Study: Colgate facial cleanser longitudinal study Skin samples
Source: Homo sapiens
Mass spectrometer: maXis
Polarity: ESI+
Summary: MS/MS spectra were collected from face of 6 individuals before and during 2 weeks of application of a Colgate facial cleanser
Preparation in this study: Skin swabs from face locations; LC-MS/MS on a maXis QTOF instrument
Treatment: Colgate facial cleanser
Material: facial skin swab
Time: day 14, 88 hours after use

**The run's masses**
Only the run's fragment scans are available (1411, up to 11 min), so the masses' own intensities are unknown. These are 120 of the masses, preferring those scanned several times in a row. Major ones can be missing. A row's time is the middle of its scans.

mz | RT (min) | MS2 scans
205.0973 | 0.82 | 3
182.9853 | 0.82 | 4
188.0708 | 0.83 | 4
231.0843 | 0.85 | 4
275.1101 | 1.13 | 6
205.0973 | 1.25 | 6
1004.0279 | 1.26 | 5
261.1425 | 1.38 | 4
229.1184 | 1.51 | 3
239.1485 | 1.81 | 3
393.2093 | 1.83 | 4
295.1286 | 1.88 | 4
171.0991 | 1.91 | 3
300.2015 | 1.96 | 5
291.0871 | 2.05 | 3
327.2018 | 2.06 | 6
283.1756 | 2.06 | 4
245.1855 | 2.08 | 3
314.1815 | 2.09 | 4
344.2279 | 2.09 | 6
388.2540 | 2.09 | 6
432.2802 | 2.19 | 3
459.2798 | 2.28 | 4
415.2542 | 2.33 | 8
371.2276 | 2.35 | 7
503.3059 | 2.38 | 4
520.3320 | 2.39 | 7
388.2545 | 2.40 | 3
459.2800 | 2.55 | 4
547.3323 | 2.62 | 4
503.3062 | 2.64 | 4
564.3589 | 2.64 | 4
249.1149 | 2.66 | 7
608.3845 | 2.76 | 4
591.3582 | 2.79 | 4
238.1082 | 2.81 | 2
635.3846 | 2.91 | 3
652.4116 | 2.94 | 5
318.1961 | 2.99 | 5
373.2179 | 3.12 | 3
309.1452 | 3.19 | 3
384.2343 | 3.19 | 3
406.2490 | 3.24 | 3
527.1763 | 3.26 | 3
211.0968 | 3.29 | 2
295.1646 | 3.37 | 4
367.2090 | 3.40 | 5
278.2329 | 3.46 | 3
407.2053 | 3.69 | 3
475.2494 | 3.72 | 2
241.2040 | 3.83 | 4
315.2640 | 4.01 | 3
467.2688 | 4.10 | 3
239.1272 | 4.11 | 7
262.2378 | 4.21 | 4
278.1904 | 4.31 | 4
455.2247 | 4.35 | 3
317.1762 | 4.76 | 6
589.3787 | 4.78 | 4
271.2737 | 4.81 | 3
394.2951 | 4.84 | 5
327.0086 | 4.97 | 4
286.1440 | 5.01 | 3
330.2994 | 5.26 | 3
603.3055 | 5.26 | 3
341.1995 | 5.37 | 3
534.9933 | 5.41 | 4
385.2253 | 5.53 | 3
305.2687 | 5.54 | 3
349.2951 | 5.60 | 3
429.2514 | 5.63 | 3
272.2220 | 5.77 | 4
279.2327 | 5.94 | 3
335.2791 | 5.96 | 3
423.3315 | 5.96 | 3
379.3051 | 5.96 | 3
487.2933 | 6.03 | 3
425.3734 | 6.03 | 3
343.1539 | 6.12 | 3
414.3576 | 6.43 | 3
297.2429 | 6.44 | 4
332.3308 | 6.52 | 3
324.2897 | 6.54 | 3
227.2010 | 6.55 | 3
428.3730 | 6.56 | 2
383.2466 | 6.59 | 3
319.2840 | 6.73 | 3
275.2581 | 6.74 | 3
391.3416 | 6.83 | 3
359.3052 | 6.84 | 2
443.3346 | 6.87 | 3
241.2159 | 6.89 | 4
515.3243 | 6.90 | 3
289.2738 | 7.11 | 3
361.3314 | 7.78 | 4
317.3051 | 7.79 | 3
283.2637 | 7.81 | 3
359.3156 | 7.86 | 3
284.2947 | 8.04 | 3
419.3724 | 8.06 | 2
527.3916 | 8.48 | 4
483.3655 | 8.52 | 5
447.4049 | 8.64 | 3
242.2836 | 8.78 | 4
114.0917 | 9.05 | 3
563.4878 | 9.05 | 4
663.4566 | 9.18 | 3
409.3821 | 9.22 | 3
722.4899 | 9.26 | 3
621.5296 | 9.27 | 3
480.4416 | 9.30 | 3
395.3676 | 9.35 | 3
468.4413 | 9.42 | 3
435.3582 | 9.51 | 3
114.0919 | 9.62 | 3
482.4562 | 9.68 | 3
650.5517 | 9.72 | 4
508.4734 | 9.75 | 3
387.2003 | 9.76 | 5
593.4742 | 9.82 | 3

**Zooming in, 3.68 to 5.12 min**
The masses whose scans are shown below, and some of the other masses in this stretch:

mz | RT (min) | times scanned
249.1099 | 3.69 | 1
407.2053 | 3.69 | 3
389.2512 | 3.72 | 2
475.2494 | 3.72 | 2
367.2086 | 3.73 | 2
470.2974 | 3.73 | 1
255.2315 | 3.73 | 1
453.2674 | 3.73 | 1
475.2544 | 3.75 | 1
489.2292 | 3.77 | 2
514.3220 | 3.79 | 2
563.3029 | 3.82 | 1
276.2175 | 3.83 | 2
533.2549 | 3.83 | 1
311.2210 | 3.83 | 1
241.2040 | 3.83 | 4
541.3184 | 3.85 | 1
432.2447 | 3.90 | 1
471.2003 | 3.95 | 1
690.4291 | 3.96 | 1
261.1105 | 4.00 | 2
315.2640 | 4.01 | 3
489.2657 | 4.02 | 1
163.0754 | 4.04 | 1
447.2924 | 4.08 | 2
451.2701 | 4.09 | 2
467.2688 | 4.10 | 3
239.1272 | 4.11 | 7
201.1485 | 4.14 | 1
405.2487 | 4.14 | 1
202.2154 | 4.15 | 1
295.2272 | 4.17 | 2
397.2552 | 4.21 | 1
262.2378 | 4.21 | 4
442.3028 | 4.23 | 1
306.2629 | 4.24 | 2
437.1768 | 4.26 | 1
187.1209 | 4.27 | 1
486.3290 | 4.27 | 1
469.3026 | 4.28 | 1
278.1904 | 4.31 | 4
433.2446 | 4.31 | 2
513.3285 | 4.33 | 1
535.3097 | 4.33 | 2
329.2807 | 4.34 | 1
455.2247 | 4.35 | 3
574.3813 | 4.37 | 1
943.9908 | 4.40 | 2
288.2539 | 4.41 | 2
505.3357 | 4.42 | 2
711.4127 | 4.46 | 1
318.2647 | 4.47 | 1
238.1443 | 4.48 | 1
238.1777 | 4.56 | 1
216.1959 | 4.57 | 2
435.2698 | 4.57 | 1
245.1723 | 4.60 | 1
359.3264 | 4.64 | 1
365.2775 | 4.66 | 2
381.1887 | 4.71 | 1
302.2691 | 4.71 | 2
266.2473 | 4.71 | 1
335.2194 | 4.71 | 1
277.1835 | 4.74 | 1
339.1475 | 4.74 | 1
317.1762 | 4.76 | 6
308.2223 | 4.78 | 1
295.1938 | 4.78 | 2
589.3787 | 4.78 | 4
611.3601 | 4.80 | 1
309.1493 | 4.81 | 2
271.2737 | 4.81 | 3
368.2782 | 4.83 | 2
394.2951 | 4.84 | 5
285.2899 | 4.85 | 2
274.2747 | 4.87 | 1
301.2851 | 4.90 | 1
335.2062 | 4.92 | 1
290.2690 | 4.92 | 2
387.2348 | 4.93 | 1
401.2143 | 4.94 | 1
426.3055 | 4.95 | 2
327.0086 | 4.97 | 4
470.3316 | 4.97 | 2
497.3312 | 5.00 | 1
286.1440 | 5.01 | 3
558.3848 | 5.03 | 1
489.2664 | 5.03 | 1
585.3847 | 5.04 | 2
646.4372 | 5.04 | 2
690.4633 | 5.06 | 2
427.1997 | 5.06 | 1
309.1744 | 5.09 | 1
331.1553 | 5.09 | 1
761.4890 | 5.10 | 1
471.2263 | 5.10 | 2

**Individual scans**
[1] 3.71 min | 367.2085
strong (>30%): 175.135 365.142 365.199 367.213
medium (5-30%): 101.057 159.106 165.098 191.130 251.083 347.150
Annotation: Ion formula probably C20H31O6+. A better scan would help confirm this. Much of the strong signal is not assigned to this ion.

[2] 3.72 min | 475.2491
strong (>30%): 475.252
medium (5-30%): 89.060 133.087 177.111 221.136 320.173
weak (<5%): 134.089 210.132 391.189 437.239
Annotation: Ion formula probably C21H40NaO10+. This ion alone may not settle the call.

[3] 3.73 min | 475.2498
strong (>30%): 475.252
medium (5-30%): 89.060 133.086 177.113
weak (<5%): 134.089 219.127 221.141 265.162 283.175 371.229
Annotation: C21H40NaO10+; most likely C21H40O10 as [M+Na]+. No structure assigned. This ion alone may not settle the call.
Assigned peaks: 89.060 C4H9O2+; 133.086 C6H13O3+; 177.113 C8H17O4+; 283.175 C12H27O7+ (C9H13NaO3 lost); 371.229 C16H35O9+ (C5H5NaO lost); 475.252 precursor

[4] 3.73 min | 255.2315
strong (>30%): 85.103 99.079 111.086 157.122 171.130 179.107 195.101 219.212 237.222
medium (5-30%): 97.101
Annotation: Tentatively the lipid FA 16:1 (C16H30O2, [M+H]+).

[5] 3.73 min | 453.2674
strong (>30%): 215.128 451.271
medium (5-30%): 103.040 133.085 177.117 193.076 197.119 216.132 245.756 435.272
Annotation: Appears at about the same time as scan 3, and together they fit one molecule, C21H40O10, as [M+Na]+ there and [M+H]+ here. That would make the ion C21H41O10+.
Possible structures for C21H40O10 [M+H]+ (probability): O=C(O)CCCCCCCC(=O)OCCOCCOCCOCCOCCOCCO (in silico) (0.16); other (0.84)
Assigned peaks: 103.040 C4H7O3+; 133.085 C6H13O3+; 215.128 C11H19O4+

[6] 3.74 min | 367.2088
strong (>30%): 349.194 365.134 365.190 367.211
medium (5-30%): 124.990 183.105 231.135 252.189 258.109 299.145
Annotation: Ion formula probably C18H32NaO6+. A better scan would help confirm this.

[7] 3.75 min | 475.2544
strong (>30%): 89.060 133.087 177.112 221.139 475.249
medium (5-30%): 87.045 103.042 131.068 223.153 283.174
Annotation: Small ions: 89.060 C4H9O2+. Possible markers: 89.060 (polyethylene glycol unit).

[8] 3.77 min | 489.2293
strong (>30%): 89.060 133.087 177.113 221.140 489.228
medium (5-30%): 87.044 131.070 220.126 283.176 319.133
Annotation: Ion formula probably C19H33N6O9+. This spectrum alone may not be enough to confirm it.
Possible structures for C19H32N6O9 [M+H]+ (probability): CCC(C)C(NC(=O)C(CC(N)=O)NC(=O)C(CCC(=O)O)NC(=O)C(N)CC(N)=O)C(=O)O (0.06); CC(C)CC(NC(=O)C(CC(N)=O)NC(=O)C(CCC(=O)O)NC(=O)C(N)CC(N)=O)C(=O)O (in silico) (0.04); other (0.90)
Assigned peaks: 87.044 C4H7O2+; 89.060 C4H9O2+; 131.070 C6H11O3+; 221.140 C11H17N4O+

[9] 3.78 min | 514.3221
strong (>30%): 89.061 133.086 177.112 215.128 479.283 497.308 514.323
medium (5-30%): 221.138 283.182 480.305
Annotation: C23H48NO11+; most likely C23H44O11 as [M+NH4]+. No structure assigned. A better scan would help confirm this.
Possible structures for C23H44O11 [M+NH4]+ (probability): O=C(O)CCCCCCCC(=O)OCCOCCOCCOCCOCCOCCOCCO (in silico) (0.15); other (0.85)
Assigned peaks: 89.061 C4H9O2+; 133.086 C6H13O3+; 177.112 C8H17O4+; 215.128 C11H19O4+; 221.138 C10H21O5+; 479.283 C23H43O10+ (H2O + NH3 lost); 514.323 precursor

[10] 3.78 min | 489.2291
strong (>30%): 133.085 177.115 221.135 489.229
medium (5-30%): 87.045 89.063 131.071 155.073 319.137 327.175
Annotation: Ion formula probably C19H33N6O9+. This spectrum alone may not be enough to confirm it.
Possible structures for C19H32N6O9 [M+H]+ (probability): CCC(C)C(NC(=O)C(CC(N)=O)NC(=O)C(CCC(=O)O)NC(=O)C(N)CC(N)=O)C(=O)O (0.06); CC(C)CC(NC(=O)C(CC(N)=O)NC(=O)C(CCC(=O)O)NC(=O)C(N)CC(N)=O)C(=O)O (in silico) (0.05); other (0.89)
Assigned peaks: 87.045 C4H7O2+; 133.085 C6H13O3+; 221.135 C6H17N6O3+; 489.229 precursor

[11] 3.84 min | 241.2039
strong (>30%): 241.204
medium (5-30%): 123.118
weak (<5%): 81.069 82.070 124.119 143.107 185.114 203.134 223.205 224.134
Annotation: No annotation.

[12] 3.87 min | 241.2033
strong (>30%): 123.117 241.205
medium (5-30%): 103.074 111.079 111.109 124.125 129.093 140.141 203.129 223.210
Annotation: Not annotated.

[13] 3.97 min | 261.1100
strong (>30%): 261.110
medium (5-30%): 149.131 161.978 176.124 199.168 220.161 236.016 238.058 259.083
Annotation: Ion formula probably C13H18NaO4+. A better scan would help confirm this.

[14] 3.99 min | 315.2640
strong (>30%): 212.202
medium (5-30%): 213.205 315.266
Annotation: Tentatively 2-[3-(decanoylamino)propyl-dimethylazaniumyl]acetate, CCCCCCCCCC(=O)NCCC[N+](C)(C)CC(=O)[O-] (C17H34N2O3, [M+H]+).
Possible structures for C17H34N2O3 [M+H]+ (probability): 2-[3-(decanoylamino)propyl-dimethylazaniumyl]acetate, CCCCCCCCCC(=O)NCCC[N+](C)(C)CC(=O)[O-] (0.54); other (0.46)
Assigned peaks: 212.202 C13H26NO+ (C4H9NO2 lost); 315.266 precursor

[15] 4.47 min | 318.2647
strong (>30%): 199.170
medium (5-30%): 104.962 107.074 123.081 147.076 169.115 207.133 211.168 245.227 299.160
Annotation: Tentative formulas, best first: C17H36NO4+ 0.33.

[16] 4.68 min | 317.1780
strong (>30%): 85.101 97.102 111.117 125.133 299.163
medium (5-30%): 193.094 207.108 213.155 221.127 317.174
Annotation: Ion formula probably C14H30NaO4S+. This ion alone may not settle the call.
Assigned peaks: 85.101 C6H13+; 97.102 C7H13+; 111.117 C8H15+; 125.133 C9H17+; 299.163 C14H28NaO3S+ (H2O lost); 317.174 precursor

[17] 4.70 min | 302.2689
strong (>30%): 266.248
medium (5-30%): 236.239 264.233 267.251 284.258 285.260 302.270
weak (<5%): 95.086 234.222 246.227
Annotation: Tentatively the lipid SPB 17:1;O3 (C17H35NO3, [M+H]+).
Assigned peaks: 236.239 C16H30N+; 266.248 C17H32NO+ (2 H2O lost); 284.258 C17H34NO2+ (H2O lost); 302.270 precursor

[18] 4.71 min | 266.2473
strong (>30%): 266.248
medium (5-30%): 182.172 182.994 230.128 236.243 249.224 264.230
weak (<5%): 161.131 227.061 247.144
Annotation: The ion is C17H32NO+.

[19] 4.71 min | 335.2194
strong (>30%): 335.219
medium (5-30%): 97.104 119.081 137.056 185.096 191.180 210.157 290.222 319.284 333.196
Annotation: Ion formula probably C20H31O4+. A better scan would help confirm this.

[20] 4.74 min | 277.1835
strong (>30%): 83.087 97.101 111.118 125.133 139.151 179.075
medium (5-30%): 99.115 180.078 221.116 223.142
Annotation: C14H29O3S+; most likely C14H28O3S as [M+H]+. No structure assigned. A better scan would help confirm this.
Possible structures (probability): sodium-tetradecyl-sulfate, CCCCC(CC)CCC(CC(C)C)OS(=O)(=O)O as [M+H-H2O]+ (0.15); 4,4-bis(2-methylpropyl)cyclohexane-1-sulfonic acid, CC(C)CC1(CC(C)C)CCC(S(=O)(=O)O)CC1 as [M+H]+ (0.05); other (0.80)
Assigned peaks: 83.087 C6H11+ (C8H18O3S lost); 97.101 C7H13+ (C7H16O3S lost); 111.118 C8H15+ (C6H14O3S lost); 125.133 C9H17+ (C5H12O3S lost)

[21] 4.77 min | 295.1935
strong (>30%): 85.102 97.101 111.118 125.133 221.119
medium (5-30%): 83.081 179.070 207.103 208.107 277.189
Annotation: Ion formula probably C14H31O4S+.
Assigned peaks: 85.102 C6H13+; 97.101 C7H13+; 111.118 C8H15+; 125.133 C9H17+; 207.103 C9H19O3S+ (C5H12O lost); 221.119 C10H21O3S+ (C4H10O lost)

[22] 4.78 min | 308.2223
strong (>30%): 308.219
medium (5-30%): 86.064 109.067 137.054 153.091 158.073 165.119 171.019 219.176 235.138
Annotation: Ion formula probably C18H30NO3+. A better scan would help confirm this.

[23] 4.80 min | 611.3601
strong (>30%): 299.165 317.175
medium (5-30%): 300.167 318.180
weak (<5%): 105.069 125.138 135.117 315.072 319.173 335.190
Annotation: Ion formula probably C28H60NaO8S2+.
Assigned peaks: 335.190 C16H31O5S+

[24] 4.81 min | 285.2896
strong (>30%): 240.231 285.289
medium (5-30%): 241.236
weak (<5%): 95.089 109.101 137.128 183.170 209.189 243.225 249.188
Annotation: C17H37N2O+; most likely C17H36N2O as [M+H]+. No structure assigned. A better scan would help confirm this.
Possible structures for C17H36N2O [M+H]+ (probability): N-[3-(Dimethylamino)propyl]dodecanamide, CCCCCCCCCCCC(=O)NCCCN(C)C (0.09); N-[2-(dimethylamino)ethyl]tridecanamide, CCCCCCCCCCCCC(=O)NCCN(C)C (0.04); N-[3-(ethylamino)propyl]dodecanamide, CCCCCCCCCCCC(=O)NCCCNCC (0.03); other (0.84)
Assigned peaks: 240.231 C15H30NO+ (C2H7N lost); 285.289 precursor

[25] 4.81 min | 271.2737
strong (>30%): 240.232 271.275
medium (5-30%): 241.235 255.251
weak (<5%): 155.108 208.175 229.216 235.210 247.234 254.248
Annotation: [M+H]+ of C16H34N2O; probably putrescine-C12:0, CCCCCCCCCCCC(=O)NCCCCN or a near isomer. A better scan would help confirm this.
Assigned peaks: 240.232 C15H30NO+ (CH5N lost); 254.248 C16H32NO+ (NH3 lost); 271.275 precursor

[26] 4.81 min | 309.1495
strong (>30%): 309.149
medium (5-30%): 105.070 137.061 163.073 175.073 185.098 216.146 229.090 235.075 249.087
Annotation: Ion formula probably C20H21O3+. A better scan would help confirm this.

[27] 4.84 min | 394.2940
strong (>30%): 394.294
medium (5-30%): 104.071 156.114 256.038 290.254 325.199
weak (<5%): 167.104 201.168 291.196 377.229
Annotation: Ion formula probably C23H40NO4+. A better scan would help confirm this.

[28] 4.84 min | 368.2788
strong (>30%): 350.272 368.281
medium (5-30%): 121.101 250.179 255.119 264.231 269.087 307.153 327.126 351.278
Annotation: Ion formula probably C21H38NO4+.

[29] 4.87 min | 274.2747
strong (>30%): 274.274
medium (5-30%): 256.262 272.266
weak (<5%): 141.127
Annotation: C16H36NO2+; most likely C16H35NO2 as [M+H]+. No structure assigned.

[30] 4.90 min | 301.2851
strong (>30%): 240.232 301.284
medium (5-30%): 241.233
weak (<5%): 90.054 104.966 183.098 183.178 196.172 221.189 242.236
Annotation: [M+H]+ of C17H36N2O2; probably lauramidopropyl dimethylamine oxide, CCCCCCCCCCCC(=O)NCCC[N+](C)(C)[O-] or a near isomer. Class: Fatty Acyls.
Assigned peaks: 240.232 C15H30NO+ (C2H7NO lost); 301.284 precursor

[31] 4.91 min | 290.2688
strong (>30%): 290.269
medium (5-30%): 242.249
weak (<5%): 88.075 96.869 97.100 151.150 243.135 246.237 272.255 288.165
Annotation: Ion formula probably C16H36NO3+.
Assigned peaks: 88.075 C4H10NO+; 242.249 C15H32NO+ (CH4O2 lost); 290.269 precursor

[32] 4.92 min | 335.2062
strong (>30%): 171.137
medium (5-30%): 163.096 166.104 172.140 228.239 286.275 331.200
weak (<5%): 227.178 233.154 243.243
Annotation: Tentative formulas, best first: C16H31O7+ 0.24.

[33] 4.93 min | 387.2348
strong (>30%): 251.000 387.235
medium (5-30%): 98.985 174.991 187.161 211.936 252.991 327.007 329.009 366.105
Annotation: The ion is C18H36NaO7+. This ion alone may not settle the call.

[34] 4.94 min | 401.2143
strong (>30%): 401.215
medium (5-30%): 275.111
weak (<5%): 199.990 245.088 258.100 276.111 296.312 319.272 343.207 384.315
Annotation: C18H34NaO8+; most likely C18H34O8 as [M+Na]+. No structure assigned. Class: Carboxylic acids and derivatives. A better scan would help confirm this.
Possible structures for C18H34O8 [M+Na]+ (probability): CCCCCCCC(=O)OCCOCCOCCOCCOCC(=O)O (0.41); CCCCC(CC)C(=O)OCCOCCOCCOCCOCC(=O)O (0.17); other (0.42)
Assigned peaks: 343.207 C16H32NaO6+ (C2H2O2 lost); 401.215 precursor

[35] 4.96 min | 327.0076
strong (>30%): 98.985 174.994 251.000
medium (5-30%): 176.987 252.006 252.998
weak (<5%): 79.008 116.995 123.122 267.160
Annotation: Ion formula probably C9H19Cl3O4P+.

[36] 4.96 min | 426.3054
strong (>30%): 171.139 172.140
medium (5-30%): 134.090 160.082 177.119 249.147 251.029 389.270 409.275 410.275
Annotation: The ion is C20H44NO8+. A better scan would help confirm this.

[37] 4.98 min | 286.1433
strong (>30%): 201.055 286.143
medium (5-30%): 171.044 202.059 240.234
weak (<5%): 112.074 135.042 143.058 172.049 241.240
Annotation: The ion is C17H20NO3+. Class: Benzodioxoles. A better scan would help confirm this.
Assigned peaks: 171.044 C11H7O2+ (C6H13NO lost); 201.055 C12H9O3+ (C5H11N lost); 286.143 precursor

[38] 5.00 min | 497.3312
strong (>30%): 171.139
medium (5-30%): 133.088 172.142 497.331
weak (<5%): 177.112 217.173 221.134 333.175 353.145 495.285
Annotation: Ion formula probably C24H49O10+.
Assigned peaks: 171.139 C10H19O2+; 497.331 precursor

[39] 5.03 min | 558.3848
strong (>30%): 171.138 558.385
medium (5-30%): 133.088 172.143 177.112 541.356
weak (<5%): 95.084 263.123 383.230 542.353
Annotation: [M+NH4]+ of C26H52O11, probably CCCCCCCC(=O)OCCOCCOCCOCCOCCOCCOCCOCCOCCO. Class: Fatty Acyls.
Possible structures for C26H52O11 [M+NH4]+ (probability): CCCCCCCC(=O)OCCOCCOCCOCCOCCOCCOCCOCCOCCO (0.71); CCCCC(CC)C(=O)OCCOCCOCCOCCOCCOCCOCCOCCOCCO (0.05); other (0.24)
Assigned peaks: 171.138 C10H19O2+ from *CCOC(=O)CCCCCCC; 177.112 C8H17O4+ from *CCOCCOCCOCCO; 541.356 C26H53O11+ (NH3 lost); 558.385 precursor

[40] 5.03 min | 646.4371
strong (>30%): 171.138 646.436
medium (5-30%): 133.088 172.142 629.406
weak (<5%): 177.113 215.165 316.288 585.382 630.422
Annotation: Ion formula probably C30H64NO13+. This ion alone may not settle the call.
Assigned peaks: 171.138 C10H19O2+; 177.113 C8H17O4+; 629.406 C30H61O13+ (NH3 lost); 646.436 precursor

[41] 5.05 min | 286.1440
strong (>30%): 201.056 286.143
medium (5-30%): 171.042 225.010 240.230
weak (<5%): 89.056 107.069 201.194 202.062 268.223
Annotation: The ion is C17H20NO3+. Class: Benzodioxoles.
Assigned peaks: 107.069 C4H11O3+ (C13H9N lost); 201.056 C12H9O3+ (C5H11N lost); 286.143 precursor

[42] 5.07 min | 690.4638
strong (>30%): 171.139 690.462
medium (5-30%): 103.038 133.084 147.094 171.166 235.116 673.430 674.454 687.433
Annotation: The ion is C32H68NO14+. This ion alone may not settle the call.
Assigned peaks: 103.038 C4H7O3+; 171.139 C10H19O2+; 235.116 C10H19O6+; 673.430 C32H65O14+ (NH3 lost); 690.462 precursor

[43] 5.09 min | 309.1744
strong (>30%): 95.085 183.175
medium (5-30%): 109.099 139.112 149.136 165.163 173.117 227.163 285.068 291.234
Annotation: C14H29O5S+; most likely C14H28O5S as [M+H]+. No structure assigned.
Possible structures for C14H28O5S [M+H]+ (probability): 2-dodecanoyloxyethanesulfonic acid, CCCCCCCCCCCC(=O)OCCS(=O)(=O)O (0.43); other (0.57)
Assigned peaks: 95.085 C7H11+; 139.112 C9H15O+; 165.163 C12H21+; 173.117 C9H17O3+ (C5H12O2S lost); 183.175 C12H23O+ (C2H6O4S lost); 227.163 C13H23O3+

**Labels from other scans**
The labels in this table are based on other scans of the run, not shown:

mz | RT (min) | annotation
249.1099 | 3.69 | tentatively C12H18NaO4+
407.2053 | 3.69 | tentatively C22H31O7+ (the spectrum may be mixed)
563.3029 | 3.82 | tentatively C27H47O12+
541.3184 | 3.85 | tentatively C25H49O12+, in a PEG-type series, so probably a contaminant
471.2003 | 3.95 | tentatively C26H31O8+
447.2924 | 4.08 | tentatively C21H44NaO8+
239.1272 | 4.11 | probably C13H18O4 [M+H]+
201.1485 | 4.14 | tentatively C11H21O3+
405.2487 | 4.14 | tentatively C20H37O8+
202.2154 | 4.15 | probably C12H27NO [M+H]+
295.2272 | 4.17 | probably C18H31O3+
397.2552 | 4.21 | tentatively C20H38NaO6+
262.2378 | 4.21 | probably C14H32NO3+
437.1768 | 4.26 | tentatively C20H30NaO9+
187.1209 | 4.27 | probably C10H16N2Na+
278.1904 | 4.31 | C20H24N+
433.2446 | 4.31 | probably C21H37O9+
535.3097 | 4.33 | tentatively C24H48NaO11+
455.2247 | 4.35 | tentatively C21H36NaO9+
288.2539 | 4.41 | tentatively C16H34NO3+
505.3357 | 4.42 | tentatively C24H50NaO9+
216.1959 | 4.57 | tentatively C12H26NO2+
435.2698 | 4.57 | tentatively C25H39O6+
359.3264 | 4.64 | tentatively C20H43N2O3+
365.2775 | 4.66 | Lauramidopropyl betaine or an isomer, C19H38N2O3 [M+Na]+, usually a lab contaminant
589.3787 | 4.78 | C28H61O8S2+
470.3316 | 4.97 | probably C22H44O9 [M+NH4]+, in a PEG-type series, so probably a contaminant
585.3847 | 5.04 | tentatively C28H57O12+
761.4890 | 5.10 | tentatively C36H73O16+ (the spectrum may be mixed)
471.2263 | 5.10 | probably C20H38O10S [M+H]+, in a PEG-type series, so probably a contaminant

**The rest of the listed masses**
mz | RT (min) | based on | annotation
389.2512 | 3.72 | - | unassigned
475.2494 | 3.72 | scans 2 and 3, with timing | probably [M+Na]+ of the molecule that gives 453.2674 (C21H40O10), in a PEG-type series, so probably a contaminant
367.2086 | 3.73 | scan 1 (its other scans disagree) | tentatively C20H31O6+ (the spectrum may be mixed)
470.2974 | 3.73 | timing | probably [M+NH4]+ of the molecule that gives 453.2674 (C21H40O10), in a PEG-type series, so probably a contaminant
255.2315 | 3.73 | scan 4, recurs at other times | tentatively FA 16:1, C16H30O2 [M+H]+ (perhaps background, or a peak's tail)
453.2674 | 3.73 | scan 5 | probably C21H40O10 [M+H]+, in a PEG-type series, so probably a contaminant
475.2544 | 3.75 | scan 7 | unassigned
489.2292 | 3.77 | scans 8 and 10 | tentatively C19H33N6O9+
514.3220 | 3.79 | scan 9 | probably C23H44O11 [M+NH4]+
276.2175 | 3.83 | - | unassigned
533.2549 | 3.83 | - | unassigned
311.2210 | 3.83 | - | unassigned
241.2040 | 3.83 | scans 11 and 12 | unassigned
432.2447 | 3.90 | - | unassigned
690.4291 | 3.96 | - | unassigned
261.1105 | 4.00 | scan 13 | tentatively C13H18NaO4+
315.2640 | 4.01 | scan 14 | tentatively 2-[3-(decanoylamino)propyl-dimethylazaniumyl]acetate, C17H34N2O3 [M+H]+, usually a lab contaminant
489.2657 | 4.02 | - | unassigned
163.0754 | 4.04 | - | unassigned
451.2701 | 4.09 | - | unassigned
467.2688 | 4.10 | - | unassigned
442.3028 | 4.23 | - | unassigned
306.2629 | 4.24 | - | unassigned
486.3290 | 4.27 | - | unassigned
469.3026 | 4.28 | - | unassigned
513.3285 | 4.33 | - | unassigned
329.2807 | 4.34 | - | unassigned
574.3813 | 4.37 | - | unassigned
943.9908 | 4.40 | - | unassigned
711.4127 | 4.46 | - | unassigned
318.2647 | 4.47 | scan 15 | unassigned
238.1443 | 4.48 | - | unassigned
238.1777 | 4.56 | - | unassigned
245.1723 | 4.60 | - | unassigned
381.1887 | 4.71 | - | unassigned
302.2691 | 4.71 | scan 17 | tentatively SPB 17:1;O3, C17H35NO3 [M+H]+
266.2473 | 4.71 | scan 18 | probably C17H32NO+
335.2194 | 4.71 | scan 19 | tentatively C20H31O4+
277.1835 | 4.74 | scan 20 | probably C14H28O3S [M+H]+
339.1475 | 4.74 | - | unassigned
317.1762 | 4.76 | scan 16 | tentatively C14H30NaO4S+
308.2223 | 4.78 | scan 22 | tentatively C18H30NO3+
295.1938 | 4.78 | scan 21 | tentatively C14H31O4S+
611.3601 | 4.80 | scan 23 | tentatively C28H60NaO8S2+
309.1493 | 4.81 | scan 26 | tentatively C20H21O3+
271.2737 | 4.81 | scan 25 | likely putrescine-C12:0 or an isomer, C16H34N2O [M+H]+
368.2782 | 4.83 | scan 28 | tentatively C21H38NO4+
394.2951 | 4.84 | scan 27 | tentatively C23H40NO4+
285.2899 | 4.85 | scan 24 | probably C17H36N2O [M+H]+
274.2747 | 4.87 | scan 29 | probably C16H35NO2 [M+H]+
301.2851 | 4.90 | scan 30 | likely lauramidopropyl dimethylamine oxide or an isomer, C17H36N2O2 [M+H]+, usually a lab contaminant
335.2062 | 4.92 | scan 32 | unassigned
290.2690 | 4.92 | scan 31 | tentatively C16H36NO3+
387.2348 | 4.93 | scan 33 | probably C18H36NaO7+
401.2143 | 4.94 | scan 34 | probably C18H34O8 [M+Na]+
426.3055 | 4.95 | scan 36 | probably C20H44NO8+, in a PEG-type series, so probably a contaminant
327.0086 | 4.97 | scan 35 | tentatively C9H19Cl3O4P+
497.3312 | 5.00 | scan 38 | tentatively C24H49O10+
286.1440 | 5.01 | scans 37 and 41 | probably C17H20NO3+
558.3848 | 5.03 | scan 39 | likely CCCCCCCC(=O)OCCOCCOCCOCCOCCOCCOCCOCCOCCO, C26H52O11 [M+NH4]+, usually a lab contaminant
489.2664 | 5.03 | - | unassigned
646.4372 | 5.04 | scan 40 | tentatively C30H64NO13+, in a PEG-type series, so probably a contaminant
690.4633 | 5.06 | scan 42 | probably C32H68NO14+, in a PEG-type series, so probably a contaminant
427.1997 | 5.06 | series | likely an ethoxylated polymer, in a series with steps of C2H4O
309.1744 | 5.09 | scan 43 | probably C14H28O5S [M+H]+
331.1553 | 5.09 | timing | probably [M+Na]+ of the molecule that gives 309.1744 (C14H28O5S)

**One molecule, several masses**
- At 3.73 min, 3 masses probably come from one molecule, C21H40O10, in a PEG-type series, so probably a contaminant: 453.2674 [M+H]+, 475.2494 [M+Na]+ and 470.2974 [M+NH4]+.
- At 5.09 min, 2 masses probably come from one molecule, C14H28O5S: 309.1744 [M+H]+ and 331.1553 [M+Na]+.